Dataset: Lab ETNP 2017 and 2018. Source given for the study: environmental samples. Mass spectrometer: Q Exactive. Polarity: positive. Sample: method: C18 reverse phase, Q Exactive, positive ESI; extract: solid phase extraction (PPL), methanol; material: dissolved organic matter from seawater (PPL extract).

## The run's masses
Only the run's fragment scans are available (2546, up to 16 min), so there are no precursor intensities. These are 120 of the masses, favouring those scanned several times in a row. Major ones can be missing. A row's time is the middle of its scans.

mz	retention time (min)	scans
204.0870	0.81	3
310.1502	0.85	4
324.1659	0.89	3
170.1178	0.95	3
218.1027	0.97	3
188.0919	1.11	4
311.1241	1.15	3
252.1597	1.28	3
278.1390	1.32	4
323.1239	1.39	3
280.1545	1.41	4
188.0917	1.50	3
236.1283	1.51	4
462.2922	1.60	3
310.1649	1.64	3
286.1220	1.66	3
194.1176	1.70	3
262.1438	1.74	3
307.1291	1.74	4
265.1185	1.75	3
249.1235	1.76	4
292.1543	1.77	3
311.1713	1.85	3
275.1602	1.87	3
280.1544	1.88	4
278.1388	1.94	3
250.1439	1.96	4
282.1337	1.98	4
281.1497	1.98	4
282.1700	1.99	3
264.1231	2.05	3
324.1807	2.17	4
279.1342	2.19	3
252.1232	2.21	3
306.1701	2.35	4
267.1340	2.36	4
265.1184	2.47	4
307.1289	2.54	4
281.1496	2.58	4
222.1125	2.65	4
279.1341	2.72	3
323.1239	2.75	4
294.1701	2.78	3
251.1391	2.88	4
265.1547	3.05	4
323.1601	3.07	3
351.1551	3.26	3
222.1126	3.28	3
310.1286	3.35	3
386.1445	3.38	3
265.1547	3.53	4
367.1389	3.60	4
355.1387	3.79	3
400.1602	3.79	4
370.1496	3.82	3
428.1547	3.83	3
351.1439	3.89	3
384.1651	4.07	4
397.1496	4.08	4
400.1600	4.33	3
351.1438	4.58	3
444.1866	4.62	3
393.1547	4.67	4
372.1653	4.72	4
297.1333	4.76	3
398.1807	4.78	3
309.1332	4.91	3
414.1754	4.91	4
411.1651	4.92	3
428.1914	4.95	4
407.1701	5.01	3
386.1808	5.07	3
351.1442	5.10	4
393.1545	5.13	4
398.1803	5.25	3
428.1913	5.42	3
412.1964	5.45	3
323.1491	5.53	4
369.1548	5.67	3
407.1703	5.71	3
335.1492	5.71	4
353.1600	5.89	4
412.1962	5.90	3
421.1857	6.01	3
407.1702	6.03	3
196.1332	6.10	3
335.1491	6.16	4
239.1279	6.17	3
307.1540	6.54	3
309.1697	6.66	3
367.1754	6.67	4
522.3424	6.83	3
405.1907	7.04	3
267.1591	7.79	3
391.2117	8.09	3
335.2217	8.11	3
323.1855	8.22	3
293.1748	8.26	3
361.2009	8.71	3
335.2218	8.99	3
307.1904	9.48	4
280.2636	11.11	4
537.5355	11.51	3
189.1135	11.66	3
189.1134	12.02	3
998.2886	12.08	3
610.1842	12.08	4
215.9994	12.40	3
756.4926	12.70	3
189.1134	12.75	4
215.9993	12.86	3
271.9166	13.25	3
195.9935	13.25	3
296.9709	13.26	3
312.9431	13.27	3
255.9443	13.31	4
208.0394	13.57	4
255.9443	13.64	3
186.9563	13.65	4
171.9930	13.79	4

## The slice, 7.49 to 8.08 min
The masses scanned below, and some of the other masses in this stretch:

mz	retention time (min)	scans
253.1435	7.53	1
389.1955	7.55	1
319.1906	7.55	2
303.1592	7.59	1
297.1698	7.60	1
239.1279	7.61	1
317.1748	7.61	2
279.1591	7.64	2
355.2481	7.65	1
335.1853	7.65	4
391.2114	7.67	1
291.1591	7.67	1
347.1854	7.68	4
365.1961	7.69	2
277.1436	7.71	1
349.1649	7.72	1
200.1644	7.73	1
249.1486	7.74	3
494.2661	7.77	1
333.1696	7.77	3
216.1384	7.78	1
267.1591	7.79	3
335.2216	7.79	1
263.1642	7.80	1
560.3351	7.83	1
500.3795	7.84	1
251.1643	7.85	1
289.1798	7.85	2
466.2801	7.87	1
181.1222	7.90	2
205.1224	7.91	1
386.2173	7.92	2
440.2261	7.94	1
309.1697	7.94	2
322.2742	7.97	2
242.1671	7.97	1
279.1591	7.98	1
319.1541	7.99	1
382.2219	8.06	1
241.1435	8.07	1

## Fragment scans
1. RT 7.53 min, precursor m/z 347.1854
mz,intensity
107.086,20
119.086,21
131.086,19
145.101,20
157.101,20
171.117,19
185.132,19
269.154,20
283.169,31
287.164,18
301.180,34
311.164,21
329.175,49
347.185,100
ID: Composition C20H27O5+; not identified further. Confidence 1.00.
Peaks: 347.185 C20H27O5+ (precursor) | 329.175 C20H25O4+ (H2O lost) | 311.164 C20H23O3+ (2 H2O lost) | 301.180 C19H25O3+ (CH2O2 lost) | 287.164 C18H23O3+ (C2H4O2 lost) | 283.169 C19H23O2+ (CH2O2 + H2O lost) | 269.154 C18H21O2+ (C2H6O3 lost) | 185.132 C14H17+ | 171.117 C13H15+ | 157.101 C12H13+ | 131.086 C10H11+ | 119.086 C9H11+ | 107.086 C8H11+

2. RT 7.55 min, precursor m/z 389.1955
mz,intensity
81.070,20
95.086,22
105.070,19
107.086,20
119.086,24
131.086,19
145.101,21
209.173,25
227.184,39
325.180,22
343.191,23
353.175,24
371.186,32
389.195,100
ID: Ion formula probably C22H29O6+. Confidence 0.56.
Peaks: 389.195 C22H29O6+ (precursor) | 371.186 C22H27O5+ (H2O lost) | 353.175 C22H25O4+ (2 H2O lost) | 343.191 C21H27O4+ (CH2O2 lost) | 325.180 C21H25O3+ (CH2O2 + H2O lost) | 131.086 C10H11+ | 119.086 C9H11+ | 107.086 C8H11+ | 105.070 C8H9+ | 95.086 C7H11+ | 81.070 C6H9+

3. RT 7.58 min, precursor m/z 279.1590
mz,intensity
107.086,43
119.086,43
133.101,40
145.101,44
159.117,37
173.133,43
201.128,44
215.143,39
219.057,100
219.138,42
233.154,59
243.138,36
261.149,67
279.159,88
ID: Composition C16H23O4+; not identified further. Another ion of the same compound would help confirm this. Confidence 0.98.
Peaks: 279.159 C16H23O4+ (precursor) | 261.149 C16H21O3+ (H2O lost) | 243.138 C16H19O2+ (2 H2O lost) | 233.154 C15H21O2+ (CH2O2 lost) | 219.138 C14H19O2+ (C2H4O2 lost) | 215.143 C15H19O+ (CH2O2 + H2O lost) | 201.128 C14H17O+ (C2H6O3 lost) | 173.133 C13H17+ | 159.117 C12H15+ | 119.086 C9H11+ | 107.086 C8H11+

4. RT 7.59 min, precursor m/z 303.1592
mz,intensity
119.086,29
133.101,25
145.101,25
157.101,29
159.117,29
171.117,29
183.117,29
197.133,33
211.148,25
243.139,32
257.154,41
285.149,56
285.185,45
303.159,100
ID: Composition C18H23O4+; not identified further. Confidence 1.00.
Peaks: 303.159 C18H23O4+ (precursor) | 285.149 C18H21O3+ (H2O lost) | 257.154 C17H21O2+ (CH2O2 lost) | 243.139 C16H19O2+ (C2H4O2 lost) | 211.148 C16H19+ (C2H4O4 lost) | 197.133 C15H17+ | 183.117 C14H15+ | 171.117 C13H15+ | 159.117 C12H15+ | 157.101 C12H13+ | 119.086 C9H11+

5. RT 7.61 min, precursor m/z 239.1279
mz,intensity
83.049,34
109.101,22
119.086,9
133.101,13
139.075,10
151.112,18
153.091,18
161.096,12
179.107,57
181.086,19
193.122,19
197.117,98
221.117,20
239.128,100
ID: Likely formula C13H18O4 ([M+H]+, ion C13H19O4+). Confidence 0.97.
Peaks: 239.128 C13H19O4+ (precursor) | 221.117 C13H17O3+ (H2O lost) | 197.117 C11H17O3+ (C2H2O lost) | 193.122 C12H17O2+ (CH2O2 lost) | 181.086 C10H13O3+ (C3H6O lost) | 179.107 C11H15O2+ (C2H4O2 lost) | 161.096 C11H13O+ (C2H6O3 lost) | 153.091 C9H13O2+ (C4H6O2 lost) | 151.112 C10H15O+ (C3H4O3 lost) | 139.075 C8H11O2+ | 119.086 C9H11+ | 109.101 C8H13+ | 83.049 C5H7O+

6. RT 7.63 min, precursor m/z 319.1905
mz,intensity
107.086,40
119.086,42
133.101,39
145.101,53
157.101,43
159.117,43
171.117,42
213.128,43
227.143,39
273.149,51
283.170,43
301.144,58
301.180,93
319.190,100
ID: Composition C19H27O4+; not identified further. Confidence 1.00.
Peaks: 319.190 C19H27O4+ (precursor) | 301.180 C19H25O3+ (H2O lost) | 283.170 C19H23O2+ (2 H2O lost) | 273.149 C17H21O3+ (C2H6O lost) | 227.143 C16H19O+ (C3H8O3 lost) | 213.128 C15H17O+ | 171.117 C13H15+ | 159.117 C12H15+ | 157.101 C12H13+ | 119.086 C9H11+ | 107.086 C8H11+

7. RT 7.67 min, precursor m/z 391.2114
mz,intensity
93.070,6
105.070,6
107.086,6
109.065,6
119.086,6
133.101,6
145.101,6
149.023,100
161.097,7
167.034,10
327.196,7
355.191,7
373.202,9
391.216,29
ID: Composition C22H31O6+; not identified further. Confidence 1.00.
Peaks: 391.216 C22H31O6+ (precursor) | 373.202 C22H29O5+ (H2O lost) | 355.191 C22H27O4+ (2 H2O lost) | 327.196 C21H27O3+ (CH2O2 + H2O lost) | 167.034 C8H7O4+ | 161.097 C11H13O+ | 149.023 C8H5O3+ | 119.086 C9H11+ | 109.065 C7H9O+ | 107.086 C8H11+ | 105.070 C8H9+ | 93.070 C7H9+

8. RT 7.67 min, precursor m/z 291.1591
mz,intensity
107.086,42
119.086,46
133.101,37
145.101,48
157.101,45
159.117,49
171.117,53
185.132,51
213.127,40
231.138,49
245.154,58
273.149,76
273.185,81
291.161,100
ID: Composition C17H23O4+; not identified further. Confidence 1.00.
Peaks: 291.161 C17H23O4+ (precursor) | 273.149 C17H21O3+ (H2O lost) | 245.154 C16H21O2+ (CH2O2 lost) | 231.138 C15H19O2+ (C2H4O2 lost) | 213.127 C15H17O+ (C2H6O3 lost) | 185.132 C14H17+ | 171.117 C13H15+ | 159.117 C12H15+ | 157.101 C12H13+ | 119.086 C9H11+ | 107.086 C8H11+

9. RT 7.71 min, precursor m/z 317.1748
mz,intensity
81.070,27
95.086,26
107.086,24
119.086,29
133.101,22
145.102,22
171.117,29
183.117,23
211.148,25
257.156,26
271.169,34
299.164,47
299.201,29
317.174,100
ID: Likely formula C19H24O4 ([M+H]+, ion C19H25O4+). Confidence 0.73.
Peaks: 317.174 C19H25O4+ (precursor) | 299.164 C19H23O3+ (H2O lost) | 271.169 C18H23O2+ (CH2O2 lost) | 211.148 C16H19+ | 183.117 C14H15+ | 171.117 C13H15+ | 119.086 C9H11+ | 107.086 C8H11+ | 95.086 C7H11+ | 81.070 C6H9+

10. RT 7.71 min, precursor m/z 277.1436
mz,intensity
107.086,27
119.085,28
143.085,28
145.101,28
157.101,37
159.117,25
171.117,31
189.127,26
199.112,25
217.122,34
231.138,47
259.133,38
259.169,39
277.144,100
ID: Composition C16H21O4+; not identified further. Confidence 1.00.
Peaks: 277.144 C16H21O4+ (precursor) | 259.133 C16H19O3+ (H2O lost) | 231.138 C15H19O2+ (CH2O2 lost) | 217.122 C14H17O2+ (C2H4O2 lost) | 199.112 C14H15O+ (C2H6O3 lost) | 189.127 C13H17O+ (C3H4O3 lost) | 171.117 C13H15+ | 159.117 C12H15+ | 157.101 C12H13+ | 143.085 C11H11+ | 119.085 C9H11+ | 107.086 C8H11+

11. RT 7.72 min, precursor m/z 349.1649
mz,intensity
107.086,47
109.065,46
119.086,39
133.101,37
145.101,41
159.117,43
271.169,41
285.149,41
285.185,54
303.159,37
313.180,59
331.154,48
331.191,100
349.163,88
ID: Likely formula C19H24O6 ([M+H]+, ion C19H25O6+). Confidence 0.86.
Peaks: 349.163 C19H25O6+ (precursor) | 331.154 C19H23O5+ (H2O lost) | 303.159 C18H23O4+ (CH2O2 lost) | 285.149 C18H21O3+ (CH2O2 + H2O lost) | 271.169 C18H23O2+ (CH2O4 lost) | 159.117 C12H15+ | 119.086 C9H11+ | 109.065 C7H9O+ | 107.086 C8H11+

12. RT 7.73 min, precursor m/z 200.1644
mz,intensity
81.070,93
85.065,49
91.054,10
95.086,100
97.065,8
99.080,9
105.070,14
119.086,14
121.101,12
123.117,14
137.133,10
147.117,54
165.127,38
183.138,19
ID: Composition C11H22NO2+; not identified further. Confidence 0.96.
Peaks: 183.138 C11H19O2+ (NH3 lost) | 165.127 C11H17O+ (H2O + NH3 lost) | 147.117 C11H15+ (2 H2O + NH3 lost) | 137.133 C10H17+ (CH5NO2 lost) | 123.117 C9H15+ (C2H7NO2 lost) | 119.086 C9H11+ | 105.070 C8H9+ | 99.080 C6H11O+ | 97.065 C6H9O+ | 95.086 C7H11+ | 91.054 C7H7+ | 85.065 C5H9O+ | 81.070 C6H9+

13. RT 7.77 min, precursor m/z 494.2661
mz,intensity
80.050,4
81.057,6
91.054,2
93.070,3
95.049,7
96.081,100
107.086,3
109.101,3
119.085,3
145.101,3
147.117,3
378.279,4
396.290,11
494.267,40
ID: Formula candidates: C26H41NO6P+, score 0.83; C28H36N3O5+, score 0.15. Top candidate: [M+H]+ of C26H40NO6P. If C26H41NO6P+: fragment formulas: 396.290 C26H38NO2+, 96.081 C6H10N+, 95.049 C6H7O+. Neutral losses: H3PO4 to 396.290.

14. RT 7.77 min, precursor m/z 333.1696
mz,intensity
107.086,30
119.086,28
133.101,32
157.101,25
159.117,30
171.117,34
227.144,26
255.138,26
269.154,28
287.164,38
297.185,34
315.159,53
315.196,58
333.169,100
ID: Composition C19H25O5+; not identified further. Confidence 1.00.
Peaks: 333.169 C19H25O5+ (precursor) | 315.159 C19H23O4+ (H2O lost) | 287.164 C18H23O3+ (CH2O2 lost) | 269.154 C18H21O2+ (CH2O2 + H2O lost) | 255.138 C17H19O2+ (C2H6O3 lost) | 227.144 C16H19O+ | 171.117 C13H15+ | 159.117 C12H15+ | 157.101 C12H13+ | 119.086 C9H11+ | 107.086 C8H11+

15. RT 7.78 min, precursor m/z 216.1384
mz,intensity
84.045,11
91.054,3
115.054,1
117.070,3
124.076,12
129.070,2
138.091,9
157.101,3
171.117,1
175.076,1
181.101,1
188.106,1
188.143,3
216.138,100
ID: Composition C14H18NO+; not identified further. Confidence 1.00.
Peaks: 216.138 C14H18NO+ (precursor) | 188.143 C13H18N+ (CO lost) | 188.106 C12H14NO+ (C2H4 lost) | 181.101 C14H13+ (H2O + NH3 lost) | 171.117 C13H15+ (CH3NO lost) | 157.101 C12H13+ (C2H5NO lost) | 138.091 C8H12NO+ (C6H6 lost) | 129.070 C10H9+ (C4H9NO lost) | 124.076 C7H10NO+ (C7H8 lost) | 117.070 C9H9+ (C5H9NO lost) | 115.054 C9H7+ | 91.054 C7H7+ | 84.045 C4H6NO+

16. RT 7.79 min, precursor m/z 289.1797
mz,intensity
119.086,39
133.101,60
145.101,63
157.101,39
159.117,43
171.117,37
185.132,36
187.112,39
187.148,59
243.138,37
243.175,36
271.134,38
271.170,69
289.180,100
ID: Composition C18H25O3+; not identified further. Confidence 1.00.
Peaks: 289.180 C18H25O3+ (precursor) | 271.170 C18H23O2+ (H2O lost) | 243.175 C17H23O+ (CH2O2 lost) | 243.138 C16H19O2+ (C2H6O lost) | 187.148 C14H19+ | 187.112 C13H15O+ | 185.132 C14H17+ | 171.117 C13H15+ | 159.117 C12H15+ | 157.101 C12H13+ | 119.086 C9H11+

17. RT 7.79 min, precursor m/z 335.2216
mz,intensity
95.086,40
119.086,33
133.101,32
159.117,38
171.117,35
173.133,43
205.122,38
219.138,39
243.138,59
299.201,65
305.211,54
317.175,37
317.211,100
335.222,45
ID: Likely formula C20H30O4 ([M+H]+, ion C20H31O4+). Confidence 0.82.
Peaks: 335.222 C20H31O4+ (precursor) | 317.211 C20H29O3+ (H2O lost) | 305.211 C19H29O3+ (CH2O lost) | 299.201 C20H27O2+ (2 H2O lost) | 219.138 C14H19O2+ | 205.122 C13H17O2+ | 173.133 C13H17+ | 171.117 C13H15+ | 159.117 C12H15+ | 119.086 C9H11+ | 95.086 C7H11+

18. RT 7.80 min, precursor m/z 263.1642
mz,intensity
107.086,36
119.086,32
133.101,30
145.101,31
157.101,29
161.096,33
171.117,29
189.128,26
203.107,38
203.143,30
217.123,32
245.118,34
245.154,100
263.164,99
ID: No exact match. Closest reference: Damsin, C=C1C(=O)OC2C1CCC(C)C1CCC(=O)C12C ([M+H]+ 249.1485), shifted by +14.0157 (+CH2). (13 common, 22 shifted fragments) Ion C16H23O3+, neutral C16H22O3. The link is tentative.
Peaks: 263.164 C16H23O3+ (precursor) | 245.154 C16H21O2+ (H2O lost) | 203.143 C14H19O+ (C2H4O2 lost) | 203.107 C13H15O2+ (C3H8O lost) | 189.128 C13H17O+ (C3H6O2 lost) | 171.117 C13H15+ (C3H8O3 lost) | 161.096 C11H13O+ | 157.101 C12H13+ | 119.086 C9H11+ | 107.086 C8H11+

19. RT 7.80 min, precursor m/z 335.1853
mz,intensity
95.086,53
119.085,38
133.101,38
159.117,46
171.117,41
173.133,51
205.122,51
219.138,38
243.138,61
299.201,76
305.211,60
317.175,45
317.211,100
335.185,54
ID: Composition C19H27O5+; not identified further. This scan alone may not settle the call. Confidence 0.98.
Peaks: 335.185 C19H27O5+ (precursor) | 317.175 C19H25O4+ (H2O lost) | 243.138 C16H19O2+ (C3H8O3 lost) | 219.138 C14H19O2+ | 205.122 C13H17O2+ | 173.133 C13H17+ | 171.117 C13H15+ | 159.117 C12H15+ | 119.085 C9H11+ | 95.086 C7H11+

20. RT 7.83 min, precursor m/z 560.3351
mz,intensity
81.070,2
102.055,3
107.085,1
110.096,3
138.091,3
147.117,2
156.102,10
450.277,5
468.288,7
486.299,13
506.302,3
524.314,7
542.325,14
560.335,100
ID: Formula candidates: C28H51NO8P+, score 0.82; C33H47NNaO5+, score 0.09. Top candidate: [M+H]+ of C28H50NO8P. If C28H51NO8P+: assigned ions: 542.325 C28H49NO7P+, 524.314 C28H47NO6P+, 506.302 C28H45NO5P+, 486.299 C25H45NO6P+, 468.288 C25H43NO5P+, 450.277 C25H41NO4P+, 156.102 C8H14NO2+, 147.117 C11H15+, 138.091 C8H12NO+, 110.096 C7H12N+, 107.085 C8H11+, 102.055 C4H8NO2+, 81.070 C6H9+. Neutral losses: H2O to 542.325, 2 H2O to 524.314.

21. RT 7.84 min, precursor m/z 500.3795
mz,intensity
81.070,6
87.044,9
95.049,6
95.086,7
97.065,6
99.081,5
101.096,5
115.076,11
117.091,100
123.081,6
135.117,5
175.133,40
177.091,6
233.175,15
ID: [M+NH4]+ of C24H50O9, probably PPG (8), CC(O)COC(C)COC(C)COC(C)COC(C)COC(C)COC(C)COC(C)CO. Confidence 0.70.
Ranked candidates for C24H50O9 [M+NH4]+: 70% PPG (8), CC(O)COC(C)COC(C)COC(C)COC(C)COC(C)COC(C)COC(C)CO | 5% OCCCOCCCOCCCOCCCOCCCOCCCOCCCOCCCO | 4% CC(O)COC(C)COC(C)COC(C)COCC(C)OCC(C)OCC(C)OCC(C)O | 21% other
Peaks: 233.175 C12H25O4+ | 177.091 C11H13O2+ | 175.133 C9H19O3+ | 135.117 C10H15+ | 123.081 C8H11O+ | 117.091 C6H13O2+ | 115.076 C6H11O2+ | 101.096 C6H13O+ | 99.081 C6H11O+ | 97.065 C6H9O+ | 95.086 C7H11+ | 95.049 C6H7O+ | 87.044 C4H7O2+ | 81.070 C6H9+

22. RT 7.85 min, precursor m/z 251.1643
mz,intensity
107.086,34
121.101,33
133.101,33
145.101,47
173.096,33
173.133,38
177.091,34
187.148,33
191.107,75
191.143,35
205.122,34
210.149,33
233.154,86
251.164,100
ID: Likely formula C15H22O3 ([M+H]+, ion C15H23O3+). Confidence 0.91.
Peaks: 251.164 C15H23O3+ (precursor) | 233.154 C15H21O2+ (H2O lost) | 205.122 C13H17O2+ (C2H6O lost) | 191.143 C13H19O+ (C2H4O2 lost) | 191.107 C12H15O2+ (C3H8O lost) | 187.148 C14H19+ (CH2O2 + H2O lost) | 177.091 C11H13O2+ (C4H10O lost) | 173.133 C13H17+ (C2H6O3 lost) | 173.096 C12H13O+ | 107.086 C8H11+

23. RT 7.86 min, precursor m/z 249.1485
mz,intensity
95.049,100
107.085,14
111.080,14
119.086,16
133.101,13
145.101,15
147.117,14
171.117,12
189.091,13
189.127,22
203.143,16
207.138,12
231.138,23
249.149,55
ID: Composition C15H21O3+; not identified further. Confidence 1.00.
Peaks: 249.149 C15H21O3+ (precursor) | 231.138 C15H19O2+ (H2O lost) | 207.138 C13H19O2+ (C2H2O lost) | 203.143 C14H19O+ (CH2O2 lost) | 189.127 C13H17O+ (C2H4O2 lost) | 189.091 C12H13O2+ (C3H8O lost) | 171.117 C13H15+ (C2H6O3 lost) | 147.117 C11H15+ | 119.086 C9H11+ | 111.080 C7H11O+ | 107.085 C8H11+ | 95.049 C6H7O+

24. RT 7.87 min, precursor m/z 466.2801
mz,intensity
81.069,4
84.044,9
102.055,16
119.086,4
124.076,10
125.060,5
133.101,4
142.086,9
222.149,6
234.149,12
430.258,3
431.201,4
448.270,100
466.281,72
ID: Composition C25H40NO7+; not identified further. Confidence 1.00.
Peaks: 466.281 C25H40NO7+ (precursor) | 448.270 C25H38NO6+ (H2O lost) | 234.149 C14H20NO2+ | 222.149 C13H20NO2+ | 142.086 C7H12NO2+ | 125.060 C7H9O2+ | 124.076 C7H10NO+ | 119.086 C9H11+ | 102.055 C4H8NO2+ | 84.044 C4H6NO+

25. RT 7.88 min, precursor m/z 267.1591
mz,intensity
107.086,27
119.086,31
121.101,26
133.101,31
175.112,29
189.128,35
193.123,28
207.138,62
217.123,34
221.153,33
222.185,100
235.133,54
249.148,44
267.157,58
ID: Neutral losses: H2O to 249.148, CH4O to 235.133, CH2O2 to 221.153, C2H4O2 to 207.138. Small ions: 119.086 C9H11+, 107.086 C8H11+.

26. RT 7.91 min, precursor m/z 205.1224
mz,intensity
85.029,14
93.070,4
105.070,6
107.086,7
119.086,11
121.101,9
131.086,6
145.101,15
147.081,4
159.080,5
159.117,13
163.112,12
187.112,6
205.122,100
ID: Composition C13H17O2+; not identified further. Confidence 1.00.
Peaks: 205.122 C13H17O2+ (precursor) | 187.112 C13H15O+ (H2O lost) | 163.112 C11H15O+ (C2H2O lost) | 159.117 C12H15+ (CH2O2 lost) | 159.080 C11H11O+ (C2H6O lost) | 147.081 C10H11O+ (C3H6O lost) | 131.086 C10H11+ (C3H6O2 lost) | 119.086 C9H11+ (C4H6O2 lost) | 107.086 C8H11+ (C5H6O2 lost) | 105.070 C8H9+ | 93.070 C7H9+ | 85.029 C4H5O2+

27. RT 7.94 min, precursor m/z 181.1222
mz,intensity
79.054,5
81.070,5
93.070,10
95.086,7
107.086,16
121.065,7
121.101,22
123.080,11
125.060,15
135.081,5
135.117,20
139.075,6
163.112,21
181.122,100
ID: [M+H]+ of C11H16O2. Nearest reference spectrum Dihydroactinidiolide, CC1(C)CCCC2(C)OC(=O)C=C12; the fit is partial, so an isomer is as likely. Belongs to Benzofurans.
Peaks: 181.122 C11H17O2+ (precursor) | 163.112 C11H15O+ (H2O lost) | 139.075 C8H11O2+ (C3H6 lost) | 135.117 C10H15+ (CH2O2 lost) | 125.060 C7H9O2+ (C4H8 lost) | 123.080 C8H11O+ (C3H6O lost) | 121.065 C8H9O+ (C3H8O lost) | 107.086 C8H11+ (C3H6O2 lost) | 95.086 C7H11+ (C4H6O2 lost) | 93.070 C7H9+ (C4H8O2 lost) | 81.070 C6H9+ | 79.054 C6H7+

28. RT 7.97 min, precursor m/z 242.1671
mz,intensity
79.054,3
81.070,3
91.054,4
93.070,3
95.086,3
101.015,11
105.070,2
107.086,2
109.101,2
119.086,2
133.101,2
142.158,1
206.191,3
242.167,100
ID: Neutral losses: HCl to 206.191. Small ions: 119.086 C9H11+, 109.101 C8H13+, 107.086 C8H11+, 105.070 C8H9+, 95.086 C7H11+, 93.070 C7H9+, 91.054 C7H7+, 81.070 C6H9+, 79.054 C6H7+. Possible markers: 91.054 (benzyl or tropylium).

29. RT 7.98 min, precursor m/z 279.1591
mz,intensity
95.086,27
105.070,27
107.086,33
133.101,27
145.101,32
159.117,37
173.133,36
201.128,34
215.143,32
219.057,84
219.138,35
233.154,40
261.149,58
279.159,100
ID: Likely formula C16H22O4 ([M+H]+, ion C16H23O4+). Confidence 0.96.
Peaks: 279.159 C16H23O4+ (precursor) | 261.149 C16H21O3+ (H2O lost) | 233.154 C15H21O2+ (CH2O2 lost) | 219.138 C14H19O2+ (C2H4O2 lost) | 215.143 C15H19O+ (CH2O2 + H2O lost) | 201.128 C14H17O+ (C2H6O3 lost) | 173.133 C13H17+ | 159.117 C12H15+ | 107.086 C8H11+ | 105.070 C8H9+ | 95.086 C7H11+

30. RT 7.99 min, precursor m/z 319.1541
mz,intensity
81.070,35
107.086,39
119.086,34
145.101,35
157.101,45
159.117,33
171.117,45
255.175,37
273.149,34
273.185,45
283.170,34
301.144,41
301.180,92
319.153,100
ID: Composition C18H23O5+; not identified further. Confidence 1.00.
Peaks: 319.153 C18H23O5+ (precursor) | 301.144 C18H21O4+ (H2O lost) | 273.149 C17H21O3+ (CH2O2 lost) | 171.117 C13H15+ | 159.117 C12H15+ | 157.101 C12H13+ | 119.086 C9H11+ | 107.086 C8H11+ | 81.070 C6H9+

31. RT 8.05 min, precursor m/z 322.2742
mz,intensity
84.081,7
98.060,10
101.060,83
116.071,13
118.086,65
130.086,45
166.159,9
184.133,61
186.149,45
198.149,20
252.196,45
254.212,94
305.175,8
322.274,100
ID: Likely formula C20H35NO2 ([M+H]+, ion C20H36NO2+). Confidence 0.89.
Peaks: 322.274 C20H36NO2+ (precursor) | 254.212 C15H28NO2+ (C5H8 lost) | 252.196 C15H26NO2+ (C5H10 lost) | 198.149 C11H20NO2+ | 186.149 C10H20NO2+ | 184.133 C10H18NO2+ | 166.159 C11H20N+ | 130.086 C6H12NO2+ | 118.086 C5H12NO2+ | 116.071 C5H10NO2+ | 101.060 C5H9O2+ | 98.060 C5H8NO+ | 84.081 C5H10N+

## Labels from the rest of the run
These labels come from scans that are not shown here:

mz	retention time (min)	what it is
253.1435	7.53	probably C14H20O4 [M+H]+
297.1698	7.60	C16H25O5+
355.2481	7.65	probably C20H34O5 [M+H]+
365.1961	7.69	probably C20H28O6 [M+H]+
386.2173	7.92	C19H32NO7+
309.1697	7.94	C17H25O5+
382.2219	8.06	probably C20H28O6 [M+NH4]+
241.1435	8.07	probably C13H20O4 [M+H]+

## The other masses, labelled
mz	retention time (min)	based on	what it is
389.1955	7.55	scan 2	tentatively C22H29O6+
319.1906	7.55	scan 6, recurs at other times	C19H27O4+ (perhaps background, or a peak's tail)
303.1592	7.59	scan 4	C18H23O4+
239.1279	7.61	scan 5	probably C13H18O4 [M+H]+
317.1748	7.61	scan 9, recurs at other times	probably C19H24O4 [M+H]+ (perhaps background, or a peak's tail)
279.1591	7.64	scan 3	probably C16H23O4+
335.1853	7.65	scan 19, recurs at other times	probably C19H27O5+ (perhaps background, or a peak's tail)
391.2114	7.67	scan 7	C22H31O6+
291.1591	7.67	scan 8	C17H23O4+
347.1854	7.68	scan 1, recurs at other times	C20H27O5+ (perhaps background, or a peak's tail)
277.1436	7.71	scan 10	C16H21O4+
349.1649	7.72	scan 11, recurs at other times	probably C19H24O6 [M+H]+ (perhaps background, or a peak's tail)
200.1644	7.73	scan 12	C11H22NO2+
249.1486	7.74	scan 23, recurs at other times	C15H21O3+ (perhaps background, or a peak's tail)
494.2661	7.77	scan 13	unlabelled
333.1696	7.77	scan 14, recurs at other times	C19H25O5+ (perhaps background, or a peak's tail)
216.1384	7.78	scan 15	C14H18NO+
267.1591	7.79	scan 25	unlabelled
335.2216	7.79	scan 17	probably C20H30O4 [M+H]+
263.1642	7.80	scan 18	probably C16H22O3 [M+H]+
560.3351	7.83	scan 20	unlabelled
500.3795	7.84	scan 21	likely PPG (8), C24H50O9 [M+NH4]+, usually a lab contaminant
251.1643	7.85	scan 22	probably C15H22O3 [M+H]+
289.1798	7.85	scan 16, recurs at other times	C18H25O3+ (perhaps background, or a peak's tail)
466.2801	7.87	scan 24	C25H40NO7+
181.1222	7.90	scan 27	tentatively Dihydroactinidiolide or an isomer, C11H16O2 [M+H]+
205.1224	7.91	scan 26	C13H17O2+
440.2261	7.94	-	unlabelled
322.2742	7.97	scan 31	probably C20H35NO2 [M+H]+
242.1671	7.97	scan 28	unlabelled
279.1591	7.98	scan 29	probably C16H22O4 [M+H]+
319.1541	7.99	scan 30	C18H23O5+